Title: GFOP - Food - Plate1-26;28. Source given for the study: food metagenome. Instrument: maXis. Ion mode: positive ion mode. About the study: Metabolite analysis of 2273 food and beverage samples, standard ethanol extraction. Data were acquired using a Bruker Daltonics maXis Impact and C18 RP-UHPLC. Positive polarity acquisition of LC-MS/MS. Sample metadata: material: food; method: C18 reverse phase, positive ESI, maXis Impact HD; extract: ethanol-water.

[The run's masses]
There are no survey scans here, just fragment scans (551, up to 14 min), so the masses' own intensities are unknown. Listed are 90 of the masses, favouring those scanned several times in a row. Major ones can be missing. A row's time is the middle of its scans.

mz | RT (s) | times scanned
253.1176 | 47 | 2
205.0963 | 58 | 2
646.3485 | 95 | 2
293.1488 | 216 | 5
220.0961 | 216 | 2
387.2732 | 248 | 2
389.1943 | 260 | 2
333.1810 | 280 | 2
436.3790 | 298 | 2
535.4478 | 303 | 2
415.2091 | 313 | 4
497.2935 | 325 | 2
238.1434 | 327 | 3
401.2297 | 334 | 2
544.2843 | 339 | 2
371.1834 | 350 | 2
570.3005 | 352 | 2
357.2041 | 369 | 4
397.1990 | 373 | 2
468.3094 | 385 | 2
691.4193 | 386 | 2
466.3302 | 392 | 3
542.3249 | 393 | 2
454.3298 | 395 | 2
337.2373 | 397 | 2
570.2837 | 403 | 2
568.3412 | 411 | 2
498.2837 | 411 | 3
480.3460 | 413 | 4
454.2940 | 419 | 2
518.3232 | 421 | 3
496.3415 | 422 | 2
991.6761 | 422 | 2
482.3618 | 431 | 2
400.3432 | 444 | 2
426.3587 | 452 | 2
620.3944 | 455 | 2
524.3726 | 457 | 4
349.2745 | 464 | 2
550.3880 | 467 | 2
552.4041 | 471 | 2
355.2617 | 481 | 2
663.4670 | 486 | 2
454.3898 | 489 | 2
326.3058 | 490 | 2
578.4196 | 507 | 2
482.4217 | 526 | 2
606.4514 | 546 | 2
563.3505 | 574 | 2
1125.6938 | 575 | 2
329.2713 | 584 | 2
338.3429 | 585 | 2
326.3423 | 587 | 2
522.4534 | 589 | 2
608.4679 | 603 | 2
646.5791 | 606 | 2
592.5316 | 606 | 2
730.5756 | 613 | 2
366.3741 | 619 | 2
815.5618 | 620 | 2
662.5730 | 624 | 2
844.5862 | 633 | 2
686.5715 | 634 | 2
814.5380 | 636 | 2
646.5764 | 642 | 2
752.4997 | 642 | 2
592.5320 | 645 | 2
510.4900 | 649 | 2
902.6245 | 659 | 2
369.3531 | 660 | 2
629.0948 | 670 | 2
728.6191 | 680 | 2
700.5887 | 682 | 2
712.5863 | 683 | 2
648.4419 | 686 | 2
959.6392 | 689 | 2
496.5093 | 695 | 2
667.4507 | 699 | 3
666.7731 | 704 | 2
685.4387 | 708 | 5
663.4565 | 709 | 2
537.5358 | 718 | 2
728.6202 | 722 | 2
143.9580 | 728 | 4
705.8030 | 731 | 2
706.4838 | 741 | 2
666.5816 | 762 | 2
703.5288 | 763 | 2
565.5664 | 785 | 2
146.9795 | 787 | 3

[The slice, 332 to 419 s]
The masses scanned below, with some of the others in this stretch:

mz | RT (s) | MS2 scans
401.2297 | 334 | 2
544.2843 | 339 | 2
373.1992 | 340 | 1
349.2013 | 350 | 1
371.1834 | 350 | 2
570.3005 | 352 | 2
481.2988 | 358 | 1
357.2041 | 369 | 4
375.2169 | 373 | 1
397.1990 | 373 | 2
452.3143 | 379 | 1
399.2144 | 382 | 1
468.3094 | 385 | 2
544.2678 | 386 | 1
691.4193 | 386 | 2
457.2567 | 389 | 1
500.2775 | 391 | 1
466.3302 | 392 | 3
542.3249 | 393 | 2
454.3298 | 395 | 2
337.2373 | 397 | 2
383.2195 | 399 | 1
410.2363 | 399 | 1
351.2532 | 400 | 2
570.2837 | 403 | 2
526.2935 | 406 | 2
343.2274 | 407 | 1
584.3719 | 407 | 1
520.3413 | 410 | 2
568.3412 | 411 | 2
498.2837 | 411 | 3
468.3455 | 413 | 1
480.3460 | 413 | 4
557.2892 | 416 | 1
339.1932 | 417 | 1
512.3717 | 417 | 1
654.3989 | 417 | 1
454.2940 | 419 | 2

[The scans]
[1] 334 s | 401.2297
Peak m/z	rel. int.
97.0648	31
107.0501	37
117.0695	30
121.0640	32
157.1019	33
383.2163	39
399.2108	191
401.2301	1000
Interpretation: Precursor loses H2O to 383.2163. By mass alone: 117.0695 C9H9+, 97.0648 C6H9O+. Ranked ion formulas (unconfirmed): C22H32F3O3+, score 0.11.

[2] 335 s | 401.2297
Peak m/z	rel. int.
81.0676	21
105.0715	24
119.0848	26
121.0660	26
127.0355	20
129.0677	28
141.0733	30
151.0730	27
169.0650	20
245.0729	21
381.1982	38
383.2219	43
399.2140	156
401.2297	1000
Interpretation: Tentative composition C22H34NaO5+.

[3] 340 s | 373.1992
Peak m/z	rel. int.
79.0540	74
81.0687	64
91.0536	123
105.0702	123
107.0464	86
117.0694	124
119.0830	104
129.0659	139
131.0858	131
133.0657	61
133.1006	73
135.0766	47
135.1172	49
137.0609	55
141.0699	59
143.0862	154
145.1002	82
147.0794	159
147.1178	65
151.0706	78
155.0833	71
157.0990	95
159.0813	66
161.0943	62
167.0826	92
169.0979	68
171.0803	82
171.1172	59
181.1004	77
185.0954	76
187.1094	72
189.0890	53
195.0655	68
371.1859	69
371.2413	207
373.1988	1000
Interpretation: Tentative composition C20H30NaO5+.
Annotated peaks:
- 79.0540 C6H7+
- 81.0687 C6H9+
- 91.0536 C7H7+
- 105.0702 C8H9+
- 107.0464 C5H8NaO+
- 117.0694 C9H9+
- 131.0858 C10H11+
- 133.1006 C10H13+
- 135.0766 C7H12NaO+
- 135.1172 C10H15+
- 141.0699 C11H9+
- 145.1002 C11H13+
- 147.0794 C10H11O+
- 171.0803 C12H11O+
- 171.1172 C13H15+
- 181.1004 C14H13+
- 185.0954 C13H13O+
- 187.1094 C11H16NaO+
- 189.0890 C10H14NaO2+
- 195.0655 C10H11O4+
- 373.1988 C20H30NaO5+ (precursor)

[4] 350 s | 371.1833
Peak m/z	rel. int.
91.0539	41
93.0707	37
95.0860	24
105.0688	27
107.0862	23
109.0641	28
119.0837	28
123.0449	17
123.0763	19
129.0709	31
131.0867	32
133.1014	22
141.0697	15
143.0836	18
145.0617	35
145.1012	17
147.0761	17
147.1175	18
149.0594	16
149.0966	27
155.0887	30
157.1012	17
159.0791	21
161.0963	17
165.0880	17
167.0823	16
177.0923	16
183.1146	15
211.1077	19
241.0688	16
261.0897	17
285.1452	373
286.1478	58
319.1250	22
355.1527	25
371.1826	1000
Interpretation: Ion formula C20H28NaO5+; adduct and structure open.
Annotated peaks:
- 91.0539 C7H7+
- 95.0860 C7H11+
- 105.0688 C8H9+
- 109.0641 C7H9O+
- 133.1014 C10H13+
- 141.0697 C11H9+
- 145.0617 C8H10NaO+
- 145.1012 C11H13+
- 149.0594 C9H9O2+
- 149.0966 C10H13O+
- 157.1012 C12H13+
- 159.0791 C11H11O+
- 161.0963 C11H13O+
- 165.0880 C8H14NaO2+
- 211.1077 C13H16NaO+
- 285.1452 C16H22NaO3+ (loss of C4H6O2)
- 355.1527 C19H24NaO5+ (loss of CH4)
- 371.1826 C20H28NaO5+ (precursor)

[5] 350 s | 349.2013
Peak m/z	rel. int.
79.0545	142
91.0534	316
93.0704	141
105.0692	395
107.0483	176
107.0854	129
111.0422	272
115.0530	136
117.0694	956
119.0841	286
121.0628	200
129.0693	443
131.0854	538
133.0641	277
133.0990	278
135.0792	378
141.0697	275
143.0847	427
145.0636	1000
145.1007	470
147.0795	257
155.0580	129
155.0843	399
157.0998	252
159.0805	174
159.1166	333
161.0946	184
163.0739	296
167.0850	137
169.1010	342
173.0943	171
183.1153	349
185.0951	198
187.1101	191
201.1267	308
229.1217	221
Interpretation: Ion formula C20H29O5+; adduct and structure open.
Annotated peaks:
- 79.0545 C6H7+
- 91.0534 C7H7+
- 93.0704 C7H9+
- 105.0692 C8H9+
- 107.0483 C7H7O+
- 107.0854 C8H11+
- 115.0530 C9H7+
- 117.0694 C9H9+
- 119.0841 C9H11+
- 129.0693 C10H9+
- 131.0854 C10H11+
- 133.0641 C9H9O+
- 135.0792 C9H11O+
- 141.0697 C11H9+
- 143.0847 C11H11+
- 145.0636 C10H9O+
- 145.1007 C11H13+
- 147.0795 C10H11O+
- 155.0843 C12H11+
- 157.0998 C12H13+
- 159.0805 C11H11O+
- 159.1166 C12H15+
- 161.0946 C11H13O+
- 163.0739 C10H11O2+
- 167.0850 C13H11+
- 169.1010 C13H13+
- 183.1153 C14H15+
- 185.0951 C13H13O+
- 187.1101 C13H15O+
- 201.1267 C14H17O+
- 229.1217 C15H17O2+

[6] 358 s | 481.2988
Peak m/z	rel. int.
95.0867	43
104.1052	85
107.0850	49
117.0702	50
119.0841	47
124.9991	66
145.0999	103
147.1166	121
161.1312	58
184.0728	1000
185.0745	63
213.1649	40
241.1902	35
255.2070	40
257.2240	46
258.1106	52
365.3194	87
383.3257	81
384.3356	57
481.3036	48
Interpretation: By mass alone: 161.1312 C12H17+, 147.1166 C11H15+, 145.0999 C11H13+, 117.0702 C9H9+.

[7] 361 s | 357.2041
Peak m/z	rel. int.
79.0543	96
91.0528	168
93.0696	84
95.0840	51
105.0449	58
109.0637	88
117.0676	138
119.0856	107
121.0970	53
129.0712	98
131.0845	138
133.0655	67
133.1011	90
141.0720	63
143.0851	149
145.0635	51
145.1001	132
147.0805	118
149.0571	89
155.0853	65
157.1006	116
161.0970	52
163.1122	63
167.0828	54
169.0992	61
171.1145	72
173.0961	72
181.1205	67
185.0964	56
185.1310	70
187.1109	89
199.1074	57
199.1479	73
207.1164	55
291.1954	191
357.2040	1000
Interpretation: Likely formula C20H30O4 ([M+Na]+, ion C20H30NaO4+).
Annotated peaks:
- 79.0543 C6H7+
- 93.0696 C7H9+
- 109.0637 C7H9O+
- 119.0856 C9H11+
- 131.0845 C10H11+
- 133.1011 C10H13+
- 143.0851 C11H11+
- 145.0635 C10H9O+
- 145.1001 C11H13+
- 147.0805 C10H11O+
- 149.0571 C7H10NaO2+
- 155.0853 C12H11+
- 157.1006 C12H13+
- 163.1122 C11H15O+
- 173.0961 C12H13O+
- 185.0964 C13H13O+
- 185.1310 C14H17+
- 187.1109 C13H15O+
- 199.1479 C15H19+
- 291.1954 C18H27O3+ (loss of C2H3NaO)
- 357.2040 C20H30NaO4+ (precursor)

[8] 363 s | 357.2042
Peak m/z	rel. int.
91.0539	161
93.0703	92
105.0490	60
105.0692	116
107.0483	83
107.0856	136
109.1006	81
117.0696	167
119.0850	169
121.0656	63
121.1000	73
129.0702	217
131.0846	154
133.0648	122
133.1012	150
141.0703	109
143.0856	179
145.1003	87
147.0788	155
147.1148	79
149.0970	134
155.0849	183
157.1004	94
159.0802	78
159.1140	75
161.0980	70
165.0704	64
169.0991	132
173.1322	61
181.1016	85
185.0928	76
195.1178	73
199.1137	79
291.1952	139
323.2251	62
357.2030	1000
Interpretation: Likely formula C20H30O4 ([M+Na]+, ion C20H30NaO4+).
Annotated peaks:
- 91.0539 C7H7+
- 93.0703 C7H9+
- 105.0692 C8H9+
- 107.0483 C7H7O+
- 107.0856 C8H11+
- 109.1006 C8H13+
- 117.0696 C9H9+
- 119.0850 C9H11+
- 121.1000 C9H13+
- 129.0702 C10H9+
- 131.0846 C10H11+
- 133.0648 C9H9O+
- 133.1012 C10H13+
- 141.0703 C11H9+
- 143.0856 C11H11+
- 145.1003 C11H13+
- 155.0849 C12H11+
- 157.1004 C12H13+
- 159.0802 C11H11O+
- 173.1322 C13H17+
- 181.1016 C14H13+
- 185.0928 C11H14NaO+
- 291.1952 C18H27O3+ (loss of C2H3NaO)
- 357.2030 C20H30NaO4+ (precursor)

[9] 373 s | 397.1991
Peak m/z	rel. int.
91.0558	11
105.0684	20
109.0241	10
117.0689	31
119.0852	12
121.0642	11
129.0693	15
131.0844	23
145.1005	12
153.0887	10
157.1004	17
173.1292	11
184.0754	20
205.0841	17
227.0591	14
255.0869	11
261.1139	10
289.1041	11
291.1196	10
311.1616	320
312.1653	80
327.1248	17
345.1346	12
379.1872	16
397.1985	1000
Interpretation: Ion formula C22H30NaO5+; adduct and structure open. This ion alone may not settle the call.
Annotated peaks:
- 117.0689 C9H9+
- 129.0693 C10H9+
- 131.0844 C10H11+
- 157.1004 C12H13+
- 379.1872 C22H28NaO4+ (loss of H2O)
- 397.1985 C22H30NaO5+ (precursor)

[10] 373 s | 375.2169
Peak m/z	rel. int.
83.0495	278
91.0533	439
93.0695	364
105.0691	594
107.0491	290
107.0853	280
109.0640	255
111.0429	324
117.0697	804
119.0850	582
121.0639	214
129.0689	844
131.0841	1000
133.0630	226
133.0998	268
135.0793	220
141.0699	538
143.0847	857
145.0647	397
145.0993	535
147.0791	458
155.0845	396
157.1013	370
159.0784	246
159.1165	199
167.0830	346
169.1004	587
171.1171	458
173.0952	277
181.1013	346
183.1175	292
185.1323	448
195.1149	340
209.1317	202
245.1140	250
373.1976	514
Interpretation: Ion formula C22H31O5+; adduct and structure open.
Annotated peaks:
- 83.0495 C5H7O+
- 91.0533 C7H7+
- 93.0695 C7H9+
- 105.0691 C8H9+
- 107.0491 C7H7O+
- 107.0853 C8H11+
- 109.0640 C7H9O+
- 111.0429 C6H7O2+
- 117.0697 C9H9+
- 119.0850 C9H11+
- 121.0639 C8H9O+
- 129.0689 C10H9+
- 131.0841 C10H11+
- 133.0998 C10H13+
- 135.0793 C9H11O+
- 141.0699 C11H9+
- 143.0847 C11H11+
- 145.0647 C10H9O+
- 147.0791 C10H11O+
- 155.0845 C12H11+
- 157.1013 C12H13+
- 159.1165 C12H15+
- 169.1004 C13H13+
- 171.1171 C13H15+
- 173.0952 C12H13O+
- 181.1013 C14H13+
- 185.1323 C14H17+
- 209.1317 C16H17+

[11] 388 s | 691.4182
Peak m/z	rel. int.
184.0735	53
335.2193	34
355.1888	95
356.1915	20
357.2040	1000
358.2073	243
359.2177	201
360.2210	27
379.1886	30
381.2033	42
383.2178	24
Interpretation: Tentative composition C40H60NaO8+.
Annotated peaks:
- 359.2177 C20H32NaO4+

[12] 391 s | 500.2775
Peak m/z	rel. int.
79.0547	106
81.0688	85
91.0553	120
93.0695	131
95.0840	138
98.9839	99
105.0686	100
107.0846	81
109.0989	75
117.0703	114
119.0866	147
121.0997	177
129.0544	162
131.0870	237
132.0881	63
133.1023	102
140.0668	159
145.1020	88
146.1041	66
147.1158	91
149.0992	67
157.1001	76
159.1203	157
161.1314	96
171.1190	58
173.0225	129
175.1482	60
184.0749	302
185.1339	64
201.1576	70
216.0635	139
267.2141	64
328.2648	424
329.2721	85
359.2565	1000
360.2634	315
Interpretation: Ion formula C25H43NO7P+; adduct and structure open. Class: Glycerophospholipids.
Annotated peaks:
- 79.0547 C6H7+
- 81.0688 C6H9+
- 93.0695 C7H9+
- 98.9839 H4O4P+
- 105.0686 C8H9+
- 107.0846 C8H11+
- 117.0703 C9H9+
- 129.0544 C6H9O3+
- 147.1158 C11H15+
- 157.1001 C12H13+
- 161.1314 C12H17+
- 175.1482 C13H19+
- 359.2565 C23H35O3+
- 360.2634 C19H39NO3P+

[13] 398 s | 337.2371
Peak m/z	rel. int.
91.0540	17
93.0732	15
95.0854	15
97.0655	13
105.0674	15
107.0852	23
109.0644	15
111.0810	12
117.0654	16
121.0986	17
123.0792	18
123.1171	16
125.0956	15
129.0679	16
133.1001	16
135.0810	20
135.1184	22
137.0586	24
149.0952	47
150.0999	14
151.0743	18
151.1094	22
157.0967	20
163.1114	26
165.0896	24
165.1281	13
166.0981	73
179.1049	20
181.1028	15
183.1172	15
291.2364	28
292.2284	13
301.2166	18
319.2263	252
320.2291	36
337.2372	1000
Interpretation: Ion formula C20H33O4+; adduct and structure open.
Annotated peaks:
- 91.0540 C7H7+
- 95.0854 C7H11+
- 107.0852 C8H11+
- 109.0644 C7H9O+
- 111.0810 C7H11O+
- 123.0792 C8H11O+
- 123.1171 C9H15+
- 125.0956 C8H13O+
- 133.1001 C10H13+
- 135.0810 C9H11O+
- 137.0586 C8H9O2+
- 149.0952 C10H13O+
- 151.0743 C9H11O2+
- 163.1114 C11H15O+
- 165.0896 C10H13O2+
- 166.0981 C10H14O2+•
- 183.1172 C14H15+
- 301.2166 C20H29O2+ (loss of 2 H2O)
- 319.2263 C20H31O3+ (loss of H2O)
- 337.2372 C20H33O4+ (precursor)

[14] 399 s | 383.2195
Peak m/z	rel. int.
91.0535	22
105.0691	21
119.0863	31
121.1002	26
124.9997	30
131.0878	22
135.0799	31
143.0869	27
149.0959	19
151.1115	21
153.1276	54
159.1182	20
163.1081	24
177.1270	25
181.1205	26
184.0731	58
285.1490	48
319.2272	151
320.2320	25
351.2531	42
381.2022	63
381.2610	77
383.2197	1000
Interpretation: By mass alone: 153.1276 C10H17O+, 151.1115 C10H15O+, 149.0959 C10H13O+, 121.1002 C9H13+, 105.0691 C8H9+, 91.0535 C7H7+.

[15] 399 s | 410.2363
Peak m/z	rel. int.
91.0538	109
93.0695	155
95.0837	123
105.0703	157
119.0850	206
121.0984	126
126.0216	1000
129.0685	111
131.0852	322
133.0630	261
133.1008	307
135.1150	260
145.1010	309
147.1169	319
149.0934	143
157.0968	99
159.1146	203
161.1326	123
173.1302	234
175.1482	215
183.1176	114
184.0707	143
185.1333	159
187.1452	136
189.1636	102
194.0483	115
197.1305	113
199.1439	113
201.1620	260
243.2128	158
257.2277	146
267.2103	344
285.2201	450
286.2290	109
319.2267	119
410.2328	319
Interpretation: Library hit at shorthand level: FA 20:5 amide of taurine | C22H35NO4S | [M+H]+. The chain is known only by its carbons and double bonds. (N-acyl amide).
Annotated peaks:
- 91.0538 C7H7+
- 93.0695 C7H9+
- 105.0703 C8H9+
- 119.0850 C9H11+
- 126.0216 C2H8NO3S+
- 129.0685 C10H9+
- 131.0852 C10H11+
- 133.1008 C10H13+
- 145.1010 C11H13+
- 147.1169 C11H15+
- 161.1326 C12H17+
- 175.1482 C13H19+
- 189.1636 C14H21+
- 194.0483 C6H12NO4S+
- 201.1620 C15H21+
- 243.2128 C15H31S+
- 267.2103 C20H27+
- 285.2201 C20H29O+
- 286.2290 C20H30O+•
- 410.2328 C22H36NO4S+ (precursor)

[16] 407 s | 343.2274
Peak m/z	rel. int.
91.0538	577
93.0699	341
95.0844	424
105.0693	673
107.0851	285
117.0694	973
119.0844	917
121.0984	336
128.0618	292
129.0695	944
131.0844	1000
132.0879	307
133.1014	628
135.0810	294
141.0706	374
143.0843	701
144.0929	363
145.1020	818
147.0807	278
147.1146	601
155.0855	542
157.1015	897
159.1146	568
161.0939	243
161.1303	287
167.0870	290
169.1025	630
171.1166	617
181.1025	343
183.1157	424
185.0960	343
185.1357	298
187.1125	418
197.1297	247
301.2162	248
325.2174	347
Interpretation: Ion formula C22H31O3+; adduct and structure open.
Annotated peaks:
- 91.0538 C7H7+
- 93.0699 C7H9+
- 95.0844 C7H11+
- 105.0693 C8H9+
- 107.0851 C8H11+
- 117.0694 C9H9+
- 119.0844 C9H11+
- 128.0618 C10H8+•
- 129.0695 C10H9+
- 131.0844 C10H11+
- 133.1014 C10H13+
- 135.0810 C9H11O+
- 143.0843 C11H11+
- 144.0929 C11H12+•
- 147.0807 C10H11O+
- 155.0855 C12H11+
- 157.1015 C12H13+
- 171.1166 C13H15+
- 183.1157 C14H15+
- 185.0960 C13H13O+
- 301.2162 C20H29O2+ (loss of C2H2O)

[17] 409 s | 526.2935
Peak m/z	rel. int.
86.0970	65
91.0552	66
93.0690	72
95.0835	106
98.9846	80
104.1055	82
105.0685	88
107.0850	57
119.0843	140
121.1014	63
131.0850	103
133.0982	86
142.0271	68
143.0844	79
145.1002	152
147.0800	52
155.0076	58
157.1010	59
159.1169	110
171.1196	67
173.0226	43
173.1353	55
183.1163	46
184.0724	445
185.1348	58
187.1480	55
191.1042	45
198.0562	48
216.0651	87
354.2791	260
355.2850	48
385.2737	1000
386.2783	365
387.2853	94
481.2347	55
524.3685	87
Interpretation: Ion formula C27H45NO7P+; adduct and structure open. Class: Glycerophospholipids.
Annotated peaks:
- 86.0970 C5H12N+
- 93.0690 C7H9+
- 98.9846 H4O4P+
- 107.0850 C8H11+
- 119.0843 C9H11+
- 121.1014 C9H13+
- 131.0850 C10H11+
- 143.0844 C11H11+
- 145.1002 C11H13+
- 147.0800 C10H11O+
- 157.1010 C12H13+
- 159.1169 C12H15+
- 183.1163 C14H15+
- 187.1480 C14H19+
- 216.0651 C12H10NO3+
- 354.2791 C24H36NO+
- 385.2737 C25H37O3+
- 481.2347 C25H38O7P+ (loss of C2H7N)

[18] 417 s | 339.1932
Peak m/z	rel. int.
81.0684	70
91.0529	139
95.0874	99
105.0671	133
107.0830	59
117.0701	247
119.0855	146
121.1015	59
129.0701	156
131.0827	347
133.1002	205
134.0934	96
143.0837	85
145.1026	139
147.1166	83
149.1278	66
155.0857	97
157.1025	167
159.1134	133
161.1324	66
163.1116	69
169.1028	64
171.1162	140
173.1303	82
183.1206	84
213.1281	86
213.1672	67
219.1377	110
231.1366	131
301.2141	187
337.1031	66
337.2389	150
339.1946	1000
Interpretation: By mass alone: 171.1162 C13H15+, 163.1116 C11H15O+, 161.1324 C12H17+, 155.0857 C12H11+, 149.1278 C6H17N2O2+, 147.1166 C11H15+, 133.1002 C10H13+, 129.0701 C10H9+, 121.1015 C9H13+, 119.0855 C9H11+, 117.0701 C9H9+.

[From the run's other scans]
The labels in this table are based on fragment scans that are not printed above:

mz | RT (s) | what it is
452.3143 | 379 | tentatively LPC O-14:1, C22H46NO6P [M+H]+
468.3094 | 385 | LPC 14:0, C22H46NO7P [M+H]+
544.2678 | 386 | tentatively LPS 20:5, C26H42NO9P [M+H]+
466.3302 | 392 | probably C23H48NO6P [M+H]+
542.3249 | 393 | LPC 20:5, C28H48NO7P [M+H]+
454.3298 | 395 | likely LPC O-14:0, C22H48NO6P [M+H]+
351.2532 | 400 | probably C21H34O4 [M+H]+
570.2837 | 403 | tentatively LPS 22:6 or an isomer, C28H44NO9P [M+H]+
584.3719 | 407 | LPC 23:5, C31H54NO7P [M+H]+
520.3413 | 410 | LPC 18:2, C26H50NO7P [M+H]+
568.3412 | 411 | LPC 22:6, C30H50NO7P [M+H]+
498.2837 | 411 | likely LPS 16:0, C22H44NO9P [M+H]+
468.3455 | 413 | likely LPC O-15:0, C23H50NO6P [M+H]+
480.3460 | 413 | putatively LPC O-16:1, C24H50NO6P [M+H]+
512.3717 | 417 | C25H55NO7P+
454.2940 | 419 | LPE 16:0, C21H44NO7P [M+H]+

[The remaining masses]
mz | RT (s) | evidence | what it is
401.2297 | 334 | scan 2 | tentatively C22H34NaO5+
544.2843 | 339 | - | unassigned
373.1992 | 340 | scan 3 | tentatively C20H30NaO5+
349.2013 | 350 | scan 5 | C20H29O5+
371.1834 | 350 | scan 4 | C20H28NaO5+
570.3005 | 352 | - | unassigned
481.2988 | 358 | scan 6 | unassigned
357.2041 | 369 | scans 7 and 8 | probably C20H30O4 [M+Na]+
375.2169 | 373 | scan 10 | C22H31O5+
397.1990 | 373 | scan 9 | probably C22H30NaO5+
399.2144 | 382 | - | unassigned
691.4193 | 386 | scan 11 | tentatively C40H60NaO8+
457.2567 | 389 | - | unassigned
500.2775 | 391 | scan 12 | C25H43NO7P+
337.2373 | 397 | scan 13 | C20H33O4+
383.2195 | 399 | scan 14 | unassigned
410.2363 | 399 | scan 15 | putatively FA 20:5 amide of taurine, C22H35NO4S [M+H]+
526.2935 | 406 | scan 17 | C27H45NO7P+
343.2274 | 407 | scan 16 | C22H31O3+
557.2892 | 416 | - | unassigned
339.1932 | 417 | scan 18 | unassigned
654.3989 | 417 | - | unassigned